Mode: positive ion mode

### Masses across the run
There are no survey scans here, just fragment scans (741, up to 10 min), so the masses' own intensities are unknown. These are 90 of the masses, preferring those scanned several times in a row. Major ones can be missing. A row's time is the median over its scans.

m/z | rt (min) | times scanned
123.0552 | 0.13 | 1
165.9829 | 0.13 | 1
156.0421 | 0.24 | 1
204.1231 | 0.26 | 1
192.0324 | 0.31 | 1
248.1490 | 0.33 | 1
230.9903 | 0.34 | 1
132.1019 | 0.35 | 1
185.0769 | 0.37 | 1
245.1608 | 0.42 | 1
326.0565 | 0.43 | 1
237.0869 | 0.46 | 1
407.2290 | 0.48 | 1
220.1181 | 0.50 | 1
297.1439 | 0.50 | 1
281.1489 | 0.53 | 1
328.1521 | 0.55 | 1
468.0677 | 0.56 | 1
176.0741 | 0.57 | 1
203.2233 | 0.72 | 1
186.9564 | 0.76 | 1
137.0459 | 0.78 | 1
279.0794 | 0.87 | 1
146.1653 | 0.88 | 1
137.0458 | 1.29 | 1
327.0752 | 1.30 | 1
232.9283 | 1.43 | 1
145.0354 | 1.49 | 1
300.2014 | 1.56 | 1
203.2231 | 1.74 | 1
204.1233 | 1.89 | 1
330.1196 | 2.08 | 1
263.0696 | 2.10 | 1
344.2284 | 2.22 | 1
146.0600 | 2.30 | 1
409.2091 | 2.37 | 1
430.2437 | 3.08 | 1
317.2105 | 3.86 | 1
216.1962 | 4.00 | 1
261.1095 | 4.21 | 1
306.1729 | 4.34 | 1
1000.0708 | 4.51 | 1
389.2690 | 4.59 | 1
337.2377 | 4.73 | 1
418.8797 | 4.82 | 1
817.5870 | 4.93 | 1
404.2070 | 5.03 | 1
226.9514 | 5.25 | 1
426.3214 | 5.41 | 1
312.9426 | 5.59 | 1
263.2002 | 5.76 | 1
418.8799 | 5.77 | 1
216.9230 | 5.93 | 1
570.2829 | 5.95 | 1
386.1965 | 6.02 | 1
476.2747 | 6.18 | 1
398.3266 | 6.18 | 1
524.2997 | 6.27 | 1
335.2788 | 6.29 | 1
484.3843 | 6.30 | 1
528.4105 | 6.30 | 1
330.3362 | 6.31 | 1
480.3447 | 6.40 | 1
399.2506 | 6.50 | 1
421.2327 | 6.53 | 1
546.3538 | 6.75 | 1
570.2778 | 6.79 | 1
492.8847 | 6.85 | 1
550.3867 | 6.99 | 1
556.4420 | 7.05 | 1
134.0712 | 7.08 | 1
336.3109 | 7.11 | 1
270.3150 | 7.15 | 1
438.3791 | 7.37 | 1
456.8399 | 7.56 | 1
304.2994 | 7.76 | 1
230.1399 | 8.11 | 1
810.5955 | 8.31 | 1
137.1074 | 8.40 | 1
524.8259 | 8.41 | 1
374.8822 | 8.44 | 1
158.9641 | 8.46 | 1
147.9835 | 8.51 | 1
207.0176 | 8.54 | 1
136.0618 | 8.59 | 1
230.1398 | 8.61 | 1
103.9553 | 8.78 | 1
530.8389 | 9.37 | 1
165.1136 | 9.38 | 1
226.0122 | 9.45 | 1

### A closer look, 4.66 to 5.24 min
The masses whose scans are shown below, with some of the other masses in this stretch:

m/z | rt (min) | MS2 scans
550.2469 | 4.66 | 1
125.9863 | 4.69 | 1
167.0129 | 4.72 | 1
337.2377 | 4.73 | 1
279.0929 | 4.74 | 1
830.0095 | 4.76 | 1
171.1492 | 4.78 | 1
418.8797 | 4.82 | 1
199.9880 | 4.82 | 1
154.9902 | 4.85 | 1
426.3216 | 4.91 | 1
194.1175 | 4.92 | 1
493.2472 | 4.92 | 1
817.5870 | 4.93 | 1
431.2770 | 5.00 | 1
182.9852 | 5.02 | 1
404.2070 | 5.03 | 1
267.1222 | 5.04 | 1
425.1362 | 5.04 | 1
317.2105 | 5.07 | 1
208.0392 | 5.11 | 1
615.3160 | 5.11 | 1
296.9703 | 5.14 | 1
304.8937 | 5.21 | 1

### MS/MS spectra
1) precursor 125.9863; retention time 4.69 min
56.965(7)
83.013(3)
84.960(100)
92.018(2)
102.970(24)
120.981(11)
Likely calcium adduct ion: CaC3H4NO2+. (p = 0.65)

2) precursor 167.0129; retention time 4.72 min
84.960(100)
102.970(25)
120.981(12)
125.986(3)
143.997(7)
Likely inorganic or metal-containing ion. (p = 0.80)

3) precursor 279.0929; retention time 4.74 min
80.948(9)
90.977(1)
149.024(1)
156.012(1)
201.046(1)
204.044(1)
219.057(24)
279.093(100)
Composition C18H16OP+; not identified further.

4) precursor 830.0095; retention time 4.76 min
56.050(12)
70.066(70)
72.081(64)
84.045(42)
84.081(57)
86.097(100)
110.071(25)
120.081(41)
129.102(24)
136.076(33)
Fragments with one fitting formula: 136.076 C8H10NO+, 129.102 C6H13N2O+, 120.081 C8H10N+, 110.071 C5H8N3+, 86.097 C5H12N+, 84.081 C5H10N+, 84.045 C4H6NO+, 72.081 C4H10N+, 70.066 C4H8N+.

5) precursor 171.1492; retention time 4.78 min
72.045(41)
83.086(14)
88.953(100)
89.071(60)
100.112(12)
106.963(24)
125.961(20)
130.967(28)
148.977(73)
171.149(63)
Ion C9H19N2O+, likely [M+H]+ of C9H18N2O; structure open. Some main peaks are unassigned, so the spectrum may be mixed.

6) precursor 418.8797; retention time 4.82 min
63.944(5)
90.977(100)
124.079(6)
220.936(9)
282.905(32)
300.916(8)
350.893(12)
Likely inorganic or metal-containing ion. (p = 0.80)

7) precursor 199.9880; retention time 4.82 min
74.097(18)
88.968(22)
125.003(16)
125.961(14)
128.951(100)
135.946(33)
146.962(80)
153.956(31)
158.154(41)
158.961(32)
Likely inorganic or metal-containing ion. (p = 0.80)

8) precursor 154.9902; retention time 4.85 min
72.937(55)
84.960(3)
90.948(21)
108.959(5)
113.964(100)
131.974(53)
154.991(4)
Likely inorganic or metal-containing ion. (p = 0.80)

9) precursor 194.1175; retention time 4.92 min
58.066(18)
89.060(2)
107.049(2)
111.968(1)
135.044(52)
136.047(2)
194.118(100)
[M]+ of C11H16NO2; best candidate, uncertain: (4-carboxyphenyl)methyl-trimethylazanium, C[N+](C)(C)Cc1ccc(C(=O)O)cc1. (p = 0.58).
Fragment ions:
194.118: C11H16NO2+ (precursor)
135.044: C8H7O2+
58.066: C3H8N+
Candidates for C11H16NO2 [M]+, with the chance of each:
(4-carboxyphenyl)methyl-trimethylazanium, C[N+](C)(C)Cc1ccc(C(=O)O)cc1, p=0.58
(3-carboxyphenyl)methyl-trimethylazanium, C[N+](C)(C)Cc1cccc(C(=O)O)c1, p=0.06
something else, p=0.36

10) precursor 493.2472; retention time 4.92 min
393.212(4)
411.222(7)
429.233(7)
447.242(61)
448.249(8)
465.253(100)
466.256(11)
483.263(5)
Formula candidates: C24H37N4O5S+, score 0.13. Mass differences fit CO to 465.253, CH2O2 to 447.242.

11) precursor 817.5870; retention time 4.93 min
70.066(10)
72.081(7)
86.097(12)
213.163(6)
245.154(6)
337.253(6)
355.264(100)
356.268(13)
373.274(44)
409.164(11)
Fragments with one fitting formula: 86.097 C5H12N+, 72.081 C4H10N+, 70.066 C4H8N+.

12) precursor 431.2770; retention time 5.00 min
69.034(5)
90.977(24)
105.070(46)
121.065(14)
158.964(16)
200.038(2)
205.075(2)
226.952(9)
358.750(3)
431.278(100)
[M+Na]+ of C24H40O5; a weak lead is cholic acid, CC(CCC(=O)O)C1CCC2C3C(O)CC4CC(O)CCC4(C)C3CC(O)C12C or something close to it. This scan alone may not settle the call. (p = 0.56).
Fragment ions:
431.278: C24H40NaO5+ (precursor)
121.065: C8H9O+
105.070: C8H9+
69.034: C4H5O+
Candidates for C24H40O5 [M+Na]+, with the chance of each:
cholic acid, CC(CCC(=O)O)C1CCC2C3C(O)CC4CC(O)CCC4(C)C3CC(O)C12C, p=0.09
Muricholic acid, CC(CCC(=O)O)C1CCC2C3C(O)C(O)C4CC(O)CCC4(C)C3CCC12C, p=0.07
6a,12a-Dihydroxylithocholic acid, CC(CCC(=O)O)C1CCC2C3CC(O)C4CC(O)CCC4(C)C3CC(O)C12C, p=0.06
3alpha,11beta,12beta-Trihydroxy-5beta-cholan-24-oic Acid, CC(CCC(=O)O)C1CCC2C3CCC4CC(O)CCC4(C)C3C(O)C(O)C12C, p=0.05
1,3,12-Trihydroxycholan-24-oic acid, CC(CCC(=O)O)C1CCC2C3CCC4CC(O)CC(O)C4(C)C3CC(O)C12C, p=0.04
something else, p=0.69

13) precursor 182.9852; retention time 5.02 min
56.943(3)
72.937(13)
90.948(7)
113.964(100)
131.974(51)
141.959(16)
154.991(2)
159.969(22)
Likely inorganic or metal-containing ion. (p = 0.80)

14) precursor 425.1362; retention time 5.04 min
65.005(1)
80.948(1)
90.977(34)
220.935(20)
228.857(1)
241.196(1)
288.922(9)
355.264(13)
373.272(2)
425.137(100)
Composition C22H26KO6+; not identified further. Another ion of the same compound would help confirm this.

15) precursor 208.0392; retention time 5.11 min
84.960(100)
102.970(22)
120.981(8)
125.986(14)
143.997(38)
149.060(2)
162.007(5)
Likely calcium adduct ion: CaC7H10N3O2+. (p = 0.80)

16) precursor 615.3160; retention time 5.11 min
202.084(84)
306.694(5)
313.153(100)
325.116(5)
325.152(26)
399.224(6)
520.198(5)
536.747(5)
Likely Urobilinogen, CCC1=C(C)C(Cc2[nH]c(Cc3[nH]c(CC4NC(=O)C(C)=C4CC)c(C)c3CCC(=O)O)c(CCC(=O)O)c2C)NC1=O (C33H44N4O6, [M+Na]+). (p = 0.72). Likely class: Tetrapyrroles and derivatives.
Fragment ions:
399.224: C18H31N4O6+
325.152: C17H22N2NaO3+
325.116: C16H18N2NaO4+
313.153: C16H22N2NaO3+
202.084: C10H13NNaO2+
Candidates for C33H44N4O6 [M+Na]+, with the chance of each:
Urobilinogen, CCC1=C(C)C(Cc2[nH]c(Cc3[nH]c(CC4NC(=O)C(C)=C4CC)c(C)c3CCC(=O)O)c(CCC(=O)O)c2C)NC1=O, p=0.72
CCC1=C(C)C(Cc2[nH]c(Cc3[nH]c(CC4NC(=O)C(CC)=C4C)c(C)c3CCC(=O)O)c(CCC(=O)O)c2C)NC1=O, p=0.08
something else, p=0.20

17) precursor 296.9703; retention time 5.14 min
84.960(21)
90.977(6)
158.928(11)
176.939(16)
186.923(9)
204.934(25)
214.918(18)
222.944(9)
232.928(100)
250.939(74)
Likely inorganic or metal-containing ion. (p = 0.80)

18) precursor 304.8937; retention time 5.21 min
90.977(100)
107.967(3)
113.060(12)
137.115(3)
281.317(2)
Likely inorganic or metal-containing ion. (p = 0.80)

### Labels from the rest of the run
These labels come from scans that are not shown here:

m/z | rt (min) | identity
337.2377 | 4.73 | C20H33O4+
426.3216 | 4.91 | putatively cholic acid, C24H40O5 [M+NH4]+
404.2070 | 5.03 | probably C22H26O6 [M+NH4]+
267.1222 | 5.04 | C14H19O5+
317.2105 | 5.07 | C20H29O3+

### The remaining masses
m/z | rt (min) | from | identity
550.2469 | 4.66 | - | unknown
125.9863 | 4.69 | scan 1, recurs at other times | probably a calcium adduct ion (perhaps background, or a peak's tail)
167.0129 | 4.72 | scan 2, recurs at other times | probably an inorganic or metal-containing ion (perhaps background, or a peak's tail)
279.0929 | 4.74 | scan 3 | probably C18H16OP+
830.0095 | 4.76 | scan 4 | unknown
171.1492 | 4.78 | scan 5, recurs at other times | probably C9H18N2O [M+H]+ (the spectrum may be mixed) (perhaps background, or a peak's tail)
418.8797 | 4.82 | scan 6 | probably an inorganic or metal-containing ion
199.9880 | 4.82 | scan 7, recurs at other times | probably an inorganic or metal-containing ion (perhaps background, or a peak's tail)
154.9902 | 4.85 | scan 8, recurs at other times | probably an inorganic or metal-containing ion (perhaps background, or a peak's tail)
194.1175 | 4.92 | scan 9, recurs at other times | tentatively (4-carboxyphenyl)methyl-trimethylazanium, C11H16NO2 [M]+, usually a lab contaminant (perhaps background, or a peak's tail)
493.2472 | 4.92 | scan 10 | unknown
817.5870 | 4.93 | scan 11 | unknown
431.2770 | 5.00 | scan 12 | tentatively cholic acid or an isomer, C24H40O5 [M+Na]+
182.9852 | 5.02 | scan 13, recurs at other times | probably an inorganic or metal-containing ion (perhaps background, or a peak's tail)
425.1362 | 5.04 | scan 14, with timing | probably [M+K]+ of the molecule that gives 404.2070 (C22H26O6)
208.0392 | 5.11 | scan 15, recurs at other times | probably a calcium adduct ion (perhaps background, or a peak's tail)
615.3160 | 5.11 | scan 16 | likely Urobilinogen, C33H44N4O6 [M+Na]+
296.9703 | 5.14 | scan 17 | probably an inorganic or metal-containing ion
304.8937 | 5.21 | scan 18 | probably an inorganic or metal-containing ion

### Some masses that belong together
- At 5.03 min, 2 masses probably come from one molecule, C22H26O6: 404.2070 [M+NH4]+ and 425.1362 [M+K]+.